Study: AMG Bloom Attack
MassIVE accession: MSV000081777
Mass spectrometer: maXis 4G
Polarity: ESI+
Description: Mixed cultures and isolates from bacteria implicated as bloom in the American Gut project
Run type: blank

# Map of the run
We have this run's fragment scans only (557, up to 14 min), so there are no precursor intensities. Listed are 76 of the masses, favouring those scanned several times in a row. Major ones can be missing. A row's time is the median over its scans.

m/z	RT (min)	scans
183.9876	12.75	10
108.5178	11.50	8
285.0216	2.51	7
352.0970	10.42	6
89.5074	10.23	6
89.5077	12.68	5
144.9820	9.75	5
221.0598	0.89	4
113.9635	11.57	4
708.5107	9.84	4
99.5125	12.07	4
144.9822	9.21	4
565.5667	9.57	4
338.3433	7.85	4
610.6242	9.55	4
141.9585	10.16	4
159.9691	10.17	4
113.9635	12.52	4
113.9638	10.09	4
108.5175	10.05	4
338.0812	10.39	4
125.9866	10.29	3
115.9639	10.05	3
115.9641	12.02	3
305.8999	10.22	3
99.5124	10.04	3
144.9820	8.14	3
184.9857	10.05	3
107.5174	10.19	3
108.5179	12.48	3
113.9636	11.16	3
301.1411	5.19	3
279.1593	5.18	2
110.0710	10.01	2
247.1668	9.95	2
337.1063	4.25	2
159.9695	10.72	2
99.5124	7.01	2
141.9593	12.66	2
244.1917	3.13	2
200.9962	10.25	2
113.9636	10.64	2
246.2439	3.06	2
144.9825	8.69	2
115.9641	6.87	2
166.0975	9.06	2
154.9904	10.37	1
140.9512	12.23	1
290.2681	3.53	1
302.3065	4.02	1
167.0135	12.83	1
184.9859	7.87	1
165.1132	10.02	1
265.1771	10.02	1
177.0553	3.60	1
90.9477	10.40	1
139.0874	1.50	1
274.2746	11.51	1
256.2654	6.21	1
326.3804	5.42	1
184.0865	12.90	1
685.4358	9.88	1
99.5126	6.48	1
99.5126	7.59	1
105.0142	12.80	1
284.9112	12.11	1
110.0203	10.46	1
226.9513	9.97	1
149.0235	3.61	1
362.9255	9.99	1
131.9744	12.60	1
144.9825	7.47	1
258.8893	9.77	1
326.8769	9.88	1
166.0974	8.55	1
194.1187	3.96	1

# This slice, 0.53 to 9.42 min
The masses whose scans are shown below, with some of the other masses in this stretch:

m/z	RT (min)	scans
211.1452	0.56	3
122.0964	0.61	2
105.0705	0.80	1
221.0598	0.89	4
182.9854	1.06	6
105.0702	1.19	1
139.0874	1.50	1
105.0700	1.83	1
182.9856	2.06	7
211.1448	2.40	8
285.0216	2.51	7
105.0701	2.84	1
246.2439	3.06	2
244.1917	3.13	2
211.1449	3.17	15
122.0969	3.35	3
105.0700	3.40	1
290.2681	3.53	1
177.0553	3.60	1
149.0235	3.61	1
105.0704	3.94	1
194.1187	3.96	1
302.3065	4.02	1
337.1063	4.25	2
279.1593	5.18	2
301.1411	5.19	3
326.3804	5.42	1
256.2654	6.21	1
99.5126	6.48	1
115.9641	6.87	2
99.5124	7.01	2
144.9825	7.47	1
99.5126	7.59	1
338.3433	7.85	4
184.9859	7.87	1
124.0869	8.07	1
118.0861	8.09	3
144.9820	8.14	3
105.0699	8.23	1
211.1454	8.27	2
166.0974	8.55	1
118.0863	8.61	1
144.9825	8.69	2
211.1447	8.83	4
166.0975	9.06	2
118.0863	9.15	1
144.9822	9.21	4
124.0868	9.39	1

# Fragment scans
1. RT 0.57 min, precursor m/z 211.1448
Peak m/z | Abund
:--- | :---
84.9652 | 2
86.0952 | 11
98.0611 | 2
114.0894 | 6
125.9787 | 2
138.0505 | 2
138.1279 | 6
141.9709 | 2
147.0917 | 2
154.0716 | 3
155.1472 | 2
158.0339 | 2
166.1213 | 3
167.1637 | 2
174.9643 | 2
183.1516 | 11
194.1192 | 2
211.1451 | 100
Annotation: Neutral losses: NH3 to 194.1192, CH3NO to 166.1213. Peaks explained: 138.1279 C9H16N+, 86.0952 C5H12N+. [M+H]+ of C11H18N2O2; a weak lead is Cyclo(proline-leucine), CC(C)CC1NC(=O)C2CCCN2C1=O or something close to it.

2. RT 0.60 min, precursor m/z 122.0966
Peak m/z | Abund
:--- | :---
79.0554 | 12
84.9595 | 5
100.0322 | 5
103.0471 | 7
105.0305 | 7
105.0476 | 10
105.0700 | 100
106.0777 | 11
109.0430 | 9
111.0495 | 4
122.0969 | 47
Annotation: Neutral losses: NH3 to 105.0700. Composition C8H12N+; not identified further. This scan alone may not settle the call. Confidence 0.98.

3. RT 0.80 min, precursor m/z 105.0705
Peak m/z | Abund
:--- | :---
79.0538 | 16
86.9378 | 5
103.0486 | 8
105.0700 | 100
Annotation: Ion formula probably C8H9+. Confidence 0.63.

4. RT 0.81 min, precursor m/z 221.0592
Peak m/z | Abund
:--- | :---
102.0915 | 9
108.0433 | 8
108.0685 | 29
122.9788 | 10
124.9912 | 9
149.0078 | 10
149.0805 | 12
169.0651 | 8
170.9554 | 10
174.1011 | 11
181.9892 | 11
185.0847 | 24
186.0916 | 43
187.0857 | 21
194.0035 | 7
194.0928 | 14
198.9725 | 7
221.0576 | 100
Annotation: Composition C10H10ClN4+; not identified further. This scan alone may not settle the call.

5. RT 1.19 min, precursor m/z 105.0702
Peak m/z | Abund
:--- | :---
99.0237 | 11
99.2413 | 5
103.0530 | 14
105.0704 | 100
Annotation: Ion formula probably C8H9+. This scan alone may not settle the call.

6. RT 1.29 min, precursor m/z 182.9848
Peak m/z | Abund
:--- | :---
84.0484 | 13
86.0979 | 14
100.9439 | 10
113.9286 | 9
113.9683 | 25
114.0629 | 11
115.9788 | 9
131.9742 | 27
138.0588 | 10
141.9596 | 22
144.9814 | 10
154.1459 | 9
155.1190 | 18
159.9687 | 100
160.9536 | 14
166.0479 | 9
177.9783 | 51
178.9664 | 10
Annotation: Likely inorganic or metal-containing ion. This scan alone may not settle the call. Confidence 0.78.

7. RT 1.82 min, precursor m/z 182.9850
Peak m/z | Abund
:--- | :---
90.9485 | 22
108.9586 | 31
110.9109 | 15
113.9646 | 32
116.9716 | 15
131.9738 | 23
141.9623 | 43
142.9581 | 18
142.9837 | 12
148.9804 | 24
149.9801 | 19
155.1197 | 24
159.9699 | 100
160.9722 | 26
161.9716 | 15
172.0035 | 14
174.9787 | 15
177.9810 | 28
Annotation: Likely inorganic or metal-containing ion. This scan alone may not settle the call. Confidence 0.78.

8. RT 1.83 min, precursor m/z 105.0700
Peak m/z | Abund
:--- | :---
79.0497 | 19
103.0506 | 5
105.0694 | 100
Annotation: Composition C8H9+; not identified further. This scan alone may not settle the call.

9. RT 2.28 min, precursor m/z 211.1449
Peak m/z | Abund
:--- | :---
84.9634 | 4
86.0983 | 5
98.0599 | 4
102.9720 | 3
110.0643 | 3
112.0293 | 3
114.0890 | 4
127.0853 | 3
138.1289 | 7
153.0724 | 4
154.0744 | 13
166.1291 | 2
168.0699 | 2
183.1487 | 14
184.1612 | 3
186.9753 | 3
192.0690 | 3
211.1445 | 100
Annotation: Neutral losses: CO to 183.1487. Assigned product ions: 183.1487 C10H19N2O+, 138.1289 C9H16N+, 98.0599 C5H8NO+. [M+H]+ of C11H18N2O2; a weak lead is Cyclo(proline-leucine), CC(C)CC1NC(=O)C2CCCN2C1=O or something close to it.

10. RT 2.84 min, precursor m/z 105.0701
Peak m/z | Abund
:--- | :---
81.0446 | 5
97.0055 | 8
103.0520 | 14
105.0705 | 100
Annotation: Composition C8H9+; not identified further. This scan alone may not settle the call.

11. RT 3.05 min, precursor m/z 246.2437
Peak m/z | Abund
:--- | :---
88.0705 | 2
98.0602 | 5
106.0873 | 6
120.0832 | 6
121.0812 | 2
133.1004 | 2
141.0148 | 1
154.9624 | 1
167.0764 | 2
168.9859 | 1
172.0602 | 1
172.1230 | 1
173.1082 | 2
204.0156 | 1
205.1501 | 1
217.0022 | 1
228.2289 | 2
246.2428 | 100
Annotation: Composition C14H32NO2+; not identified further. This scan alone may not settle the call.

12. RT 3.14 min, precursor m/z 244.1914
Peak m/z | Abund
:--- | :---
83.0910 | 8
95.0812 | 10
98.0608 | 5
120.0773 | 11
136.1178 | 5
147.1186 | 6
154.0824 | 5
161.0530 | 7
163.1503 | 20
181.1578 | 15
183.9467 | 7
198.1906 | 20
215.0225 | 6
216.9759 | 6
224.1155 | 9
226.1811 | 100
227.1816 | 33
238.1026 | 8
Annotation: Neutral losses: H2O to 226.1811. [M+H]+ of C13H25NO3; a weak lead is N-Undecanoylglycine, CCCCCCCCCCC(=O)NCC(=O)O or something close to it. Confidence 0.57.
Chance of each structure for C13H25NO3 [M+H]+: N-Undecanoylglycine, CCCCCCCCCCC(=O)NCC(=O)O 0.43; not listed 0.57

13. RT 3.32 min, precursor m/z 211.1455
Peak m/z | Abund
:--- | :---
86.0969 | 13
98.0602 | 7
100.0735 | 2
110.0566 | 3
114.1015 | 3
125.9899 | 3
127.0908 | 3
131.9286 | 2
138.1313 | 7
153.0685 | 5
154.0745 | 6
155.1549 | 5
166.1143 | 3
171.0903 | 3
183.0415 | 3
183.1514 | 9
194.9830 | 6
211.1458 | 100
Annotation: Neutral losses: CO to 183.1514. [M+H]+ of C11H18N2O2; a weak lead is Cyclo(proline-leucine), CC(C)CC1NC(=O)C2CCCN2C1=O or something close to it.

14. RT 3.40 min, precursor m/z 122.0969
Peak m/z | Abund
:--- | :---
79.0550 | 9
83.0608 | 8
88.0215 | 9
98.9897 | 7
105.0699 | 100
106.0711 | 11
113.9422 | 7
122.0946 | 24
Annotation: Neutral losses: NH3 to 105.0699. Composition C8H12N+; not identified further. Confidence 0.98. Likely class: Benzene and substituted derivatives. This scan alone may not settle the call.

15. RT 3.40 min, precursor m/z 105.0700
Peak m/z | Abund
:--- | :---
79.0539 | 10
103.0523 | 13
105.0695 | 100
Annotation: Composition C8H9+; not identified further. This scan alone may not settle the call.

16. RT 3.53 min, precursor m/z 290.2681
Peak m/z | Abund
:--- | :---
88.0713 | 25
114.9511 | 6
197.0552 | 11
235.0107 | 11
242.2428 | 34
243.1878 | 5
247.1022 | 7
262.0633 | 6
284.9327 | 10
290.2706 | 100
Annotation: Ion formula probably C16H36NO3+. This scan alone may not settle the call.

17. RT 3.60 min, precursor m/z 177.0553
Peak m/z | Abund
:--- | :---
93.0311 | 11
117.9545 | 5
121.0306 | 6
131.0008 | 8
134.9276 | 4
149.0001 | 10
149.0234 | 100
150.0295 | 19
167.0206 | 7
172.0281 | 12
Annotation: Neutral losses: C2H4 to 149.0234. Composition C10H9O3+; not identified further. This scan alone may not settle the call. Confidence 0.98.
Chance of each structure for C10H10O4 [M+H-H2O]+: Monoethyl phthalate, CCOC(=O)c1ccccc1C(=O)O 0.32; not listed 0.68

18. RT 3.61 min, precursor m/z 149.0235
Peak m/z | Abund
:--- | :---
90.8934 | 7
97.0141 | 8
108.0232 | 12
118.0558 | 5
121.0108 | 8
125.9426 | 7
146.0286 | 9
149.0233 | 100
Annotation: Ion formula probably C8H5O3+. This scan alone may not settle the call.

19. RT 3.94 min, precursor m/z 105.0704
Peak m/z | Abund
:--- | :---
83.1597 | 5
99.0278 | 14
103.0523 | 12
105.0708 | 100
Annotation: Ion formula probably C8H9+. This scan alone may not settle the call.

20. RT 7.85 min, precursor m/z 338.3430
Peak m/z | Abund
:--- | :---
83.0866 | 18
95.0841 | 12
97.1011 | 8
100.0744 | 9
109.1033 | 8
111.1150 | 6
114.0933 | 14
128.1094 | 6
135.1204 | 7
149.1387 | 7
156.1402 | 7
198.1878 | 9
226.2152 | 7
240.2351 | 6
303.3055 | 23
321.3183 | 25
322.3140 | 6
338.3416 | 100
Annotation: Neutral losses: H2O + NH3 to 303.3055. Fragment formulas: 303.3055 C22H39+, 95.0841 C7H11+, 83.0866 C6H11+. Composition C22H44NO+; not identified further.

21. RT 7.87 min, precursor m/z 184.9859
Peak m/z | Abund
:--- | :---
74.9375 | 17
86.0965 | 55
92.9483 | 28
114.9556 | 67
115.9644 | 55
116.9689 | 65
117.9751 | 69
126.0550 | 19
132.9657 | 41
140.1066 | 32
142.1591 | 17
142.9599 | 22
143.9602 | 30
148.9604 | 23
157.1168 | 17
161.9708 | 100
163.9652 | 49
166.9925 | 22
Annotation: Not annotated.

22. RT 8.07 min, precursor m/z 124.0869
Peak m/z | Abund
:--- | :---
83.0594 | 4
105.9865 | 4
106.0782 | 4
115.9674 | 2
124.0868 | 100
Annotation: Composition C6H10N3+; not identified further.

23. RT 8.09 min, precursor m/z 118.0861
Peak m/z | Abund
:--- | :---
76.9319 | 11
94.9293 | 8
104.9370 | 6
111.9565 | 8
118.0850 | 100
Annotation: Ion formula probably C5H12NO2+.

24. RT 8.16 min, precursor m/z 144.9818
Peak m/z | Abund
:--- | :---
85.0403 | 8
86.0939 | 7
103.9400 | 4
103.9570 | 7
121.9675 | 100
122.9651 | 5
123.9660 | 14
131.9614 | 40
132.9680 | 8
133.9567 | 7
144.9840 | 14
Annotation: Likely inorganic or metal-containing ion. Confidence 0.80.

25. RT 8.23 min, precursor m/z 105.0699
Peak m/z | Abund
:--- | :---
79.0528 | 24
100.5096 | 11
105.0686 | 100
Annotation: Ion C8H9+, likely [M+H-H2O]+ of C8H10O; structure open. This scan alone may not settle the call. Confidence 0.85.
Chance of each structure for C8H10O [M+H-H2O]+: 2-Phenylethanol, OCCc1ccccc1 0.33; 1-Phenylethanol, CC(O)c1ccccc1 0.06; 4-Methylbenzyl alcohol, Cc1ccc(CO)cc1 0.03; not listed 0.58

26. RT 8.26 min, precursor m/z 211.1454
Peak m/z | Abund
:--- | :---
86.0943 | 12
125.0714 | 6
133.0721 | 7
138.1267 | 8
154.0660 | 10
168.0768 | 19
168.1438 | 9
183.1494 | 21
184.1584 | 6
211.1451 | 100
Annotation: Neutral losses: CO to 183.1494. Composition C11H19N2O2+; not identified further. This scan alone may not settle the call.

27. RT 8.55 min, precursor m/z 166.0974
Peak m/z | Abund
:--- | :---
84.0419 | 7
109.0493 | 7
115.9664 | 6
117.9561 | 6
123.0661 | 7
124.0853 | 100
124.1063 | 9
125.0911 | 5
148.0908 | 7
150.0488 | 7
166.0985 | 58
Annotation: Neutral losses: C2H2O to 124.0853. Ion C8H12N3O+, likely [M+H]+ of C8H11N3O; structure open. This scan alone may not settle the call. Confidence 0.89.
Chance of each structure for C8H11N3O [M+H]+: CC(=O)Nc1cnc(C)nc1C (in silico) 0.06; N-(2,5-dimethylpyrimidin-4-yl)acetamide, CC(=O)Nc1nc(C)ncc1C (in silico) 0.05; N-(4,6-dimethylpyrimidin-2-yl)acetamide, CC(=O)Nc1nc(C)cc(C)n1 0.05; 1-(4,6-dimethyl-1,3,5-triazin-2-yl)propan-2-one, CC(=O)Cc1nc(C)nc(C)n1 0.05; not listed 0.79

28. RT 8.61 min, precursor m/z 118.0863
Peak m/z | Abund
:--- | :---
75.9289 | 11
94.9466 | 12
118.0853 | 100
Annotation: Ion formula probably C5H12NO2+. This scan alone may not settle the call.

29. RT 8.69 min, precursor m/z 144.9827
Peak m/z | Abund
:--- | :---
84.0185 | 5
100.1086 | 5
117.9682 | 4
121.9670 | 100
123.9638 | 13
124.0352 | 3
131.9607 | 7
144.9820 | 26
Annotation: Ion formula probably C5H2N2NaS+. This scan alone may not settle the call. Some main peaks are unassigned, so the spectrum may be mixed.

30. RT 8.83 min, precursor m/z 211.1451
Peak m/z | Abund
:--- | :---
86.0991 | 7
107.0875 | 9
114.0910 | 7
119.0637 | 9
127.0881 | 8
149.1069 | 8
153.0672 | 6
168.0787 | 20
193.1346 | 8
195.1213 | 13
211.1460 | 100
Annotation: Neutral losses: H2O to 193.1346. Composition C11H19N2O2+; not identified further. This scan alone may not settle the call.

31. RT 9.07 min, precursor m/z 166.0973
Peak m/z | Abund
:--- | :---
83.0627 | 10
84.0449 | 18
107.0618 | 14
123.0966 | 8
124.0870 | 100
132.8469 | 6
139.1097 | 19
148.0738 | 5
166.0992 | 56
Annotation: Neutral losses: C2H2O to 124.0870.

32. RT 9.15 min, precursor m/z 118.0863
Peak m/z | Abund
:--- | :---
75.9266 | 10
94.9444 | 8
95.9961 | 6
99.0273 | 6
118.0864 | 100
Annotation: Ion formula probably C5H12NO2+.

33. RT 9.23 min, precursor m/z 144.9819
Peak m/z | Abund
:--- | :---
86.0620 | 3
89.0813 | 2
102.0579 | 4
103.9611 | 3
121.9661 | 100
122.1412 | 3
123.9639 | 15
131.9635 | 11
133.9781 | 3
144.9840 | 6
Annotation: Likely inorganic or metal-containing ion. Confidence 0.80.

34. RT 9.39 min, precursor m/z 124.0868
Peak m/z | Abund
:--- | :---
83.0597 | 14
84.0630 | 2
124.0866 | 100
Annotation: Composition C6H10N3+; not identified further. This scan alone may not settle the call. Confidence 0.98.

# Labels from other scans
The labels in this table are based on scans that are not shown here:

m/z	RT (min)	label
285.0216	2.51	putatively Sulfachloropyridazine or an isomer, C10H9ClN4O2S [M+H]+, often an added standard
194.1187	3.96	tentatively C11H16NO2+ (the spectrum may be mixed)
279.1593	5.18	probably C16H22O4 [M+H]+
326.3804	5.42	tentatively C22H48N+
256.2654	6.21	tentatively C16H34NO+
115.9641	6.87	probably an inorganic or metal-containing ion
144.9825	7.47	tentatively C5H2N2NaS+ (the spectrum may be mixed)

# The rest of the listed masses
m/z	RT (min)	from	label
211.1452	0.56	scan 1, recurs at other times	tentatively Cyclo(proline-leucine) or an isomer, C11H18N2O2 [M+H]+ (perhaps background, or a peak's tail)
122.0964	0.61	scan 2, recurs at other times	probably C8H12N+ (perhaps background, or a peak's tail)
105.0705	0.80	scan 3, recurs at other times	tentatively C8H9+ (perhaps background, or a peak's tail)
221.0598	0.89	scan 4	probably C10H10ClN4+
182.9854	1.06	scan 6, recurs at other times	probably an inorganic or metal-containing ion (perhaps background, or a peak's tail)
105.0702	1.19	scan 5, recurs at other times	tentatively C8H9+ (perhaps background, or a peak's tail)
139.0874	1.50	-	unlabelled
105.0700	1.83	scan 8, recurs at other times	probably C8H9+ (perhaps background, or a peak's tail)
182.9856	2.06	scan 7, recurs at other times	probably an inorganic or metal-containing ion (perhaps background, or a peak's tail)
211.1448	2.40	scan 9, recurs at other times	tentatively Cyclo(proline-leucine) or an isomer, C11H18N2O2 [M+H]+ (perhaps background, or a peak's tail)
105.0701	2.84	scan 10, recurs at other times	probably C8H9+ (perhaps background, or a peak's tail)
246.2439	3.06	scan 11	probably C14H32NO2+
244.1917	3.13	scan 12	tentatively N-Undecanoylglycine or an isomer, C13H25NO3 [M+H]+
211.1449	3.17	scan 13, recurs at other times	tentatively Cyclo(proline-leucine) or an isomer, C11H18N2O2 [M+H]+ (perhaps background, or a peak's tail)
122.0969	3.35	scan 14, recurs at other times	probably C8H12N+ (perhaps background, or a peak's tail)
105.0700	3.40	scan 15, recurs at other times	probably C8H9+ (perhaps background, or a peak's tail)
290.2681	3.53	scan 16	tentatively C16H36NO3+
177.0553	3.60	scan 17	probably C10H9O3+
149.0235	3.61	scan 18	tentatively C8H5O3+
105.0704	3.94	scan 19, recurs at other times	tentatively C8H9+ (perhaps background, or a peak's tail)
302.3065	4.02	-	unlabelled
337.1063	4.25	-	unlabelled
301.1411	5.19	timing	probably [M+Na]+ of the molecule that gives 279.1593 (C16H22O4)
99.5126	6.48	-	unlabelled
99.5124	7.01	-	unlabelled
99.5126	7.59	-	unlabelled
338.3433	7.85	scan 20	probably C22H44NO+
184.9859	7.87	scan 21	unlabelled
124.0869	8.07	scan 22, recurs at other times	probably C6H10N3+ (perhaps background, or a peak's tail)
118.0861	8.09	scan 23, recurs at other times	tentatively C5H12NO2+ (perhaps background, or a peak's tail)
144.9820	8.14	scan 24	probably an inorganic or metal-containing ion
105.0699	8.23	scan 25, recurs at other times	probably C8H10O [M+H-H2O]+ (perhaps background, or a peak's tail)
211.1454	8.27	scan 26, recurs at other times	probably C11H19N2O2+ (perhaps background, or a peak's tail)
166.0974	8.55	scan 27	probably C8H11N3O [M+H]+
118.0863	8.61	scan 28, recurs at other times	tentatively C5H12NO2+ (perhaps background, or a peak's tail)
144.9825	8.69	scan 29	tentatively C5H2N2NaS+ (the spectrum may be mixed)
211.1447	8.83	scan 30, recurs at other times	probably C11H19N2O2+ (perhaps background, or a peak's tail)
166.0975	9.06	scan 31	unlabelled
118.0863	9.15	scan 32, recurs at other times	tentatively C5H12NO2+ (perhaps background, or a peak's tail)
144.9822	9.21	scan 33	probably an inorganic or metal-containing ion
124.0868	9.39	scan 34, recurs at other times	probably C6H10N3+ (perhaps background, or a peak's tail)

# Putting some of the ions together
- At 5.18 min, 2 masses probably come from one molecule, C16H22O4: 279.1593 [M+H]+ and 301.1411 [M+Na]+.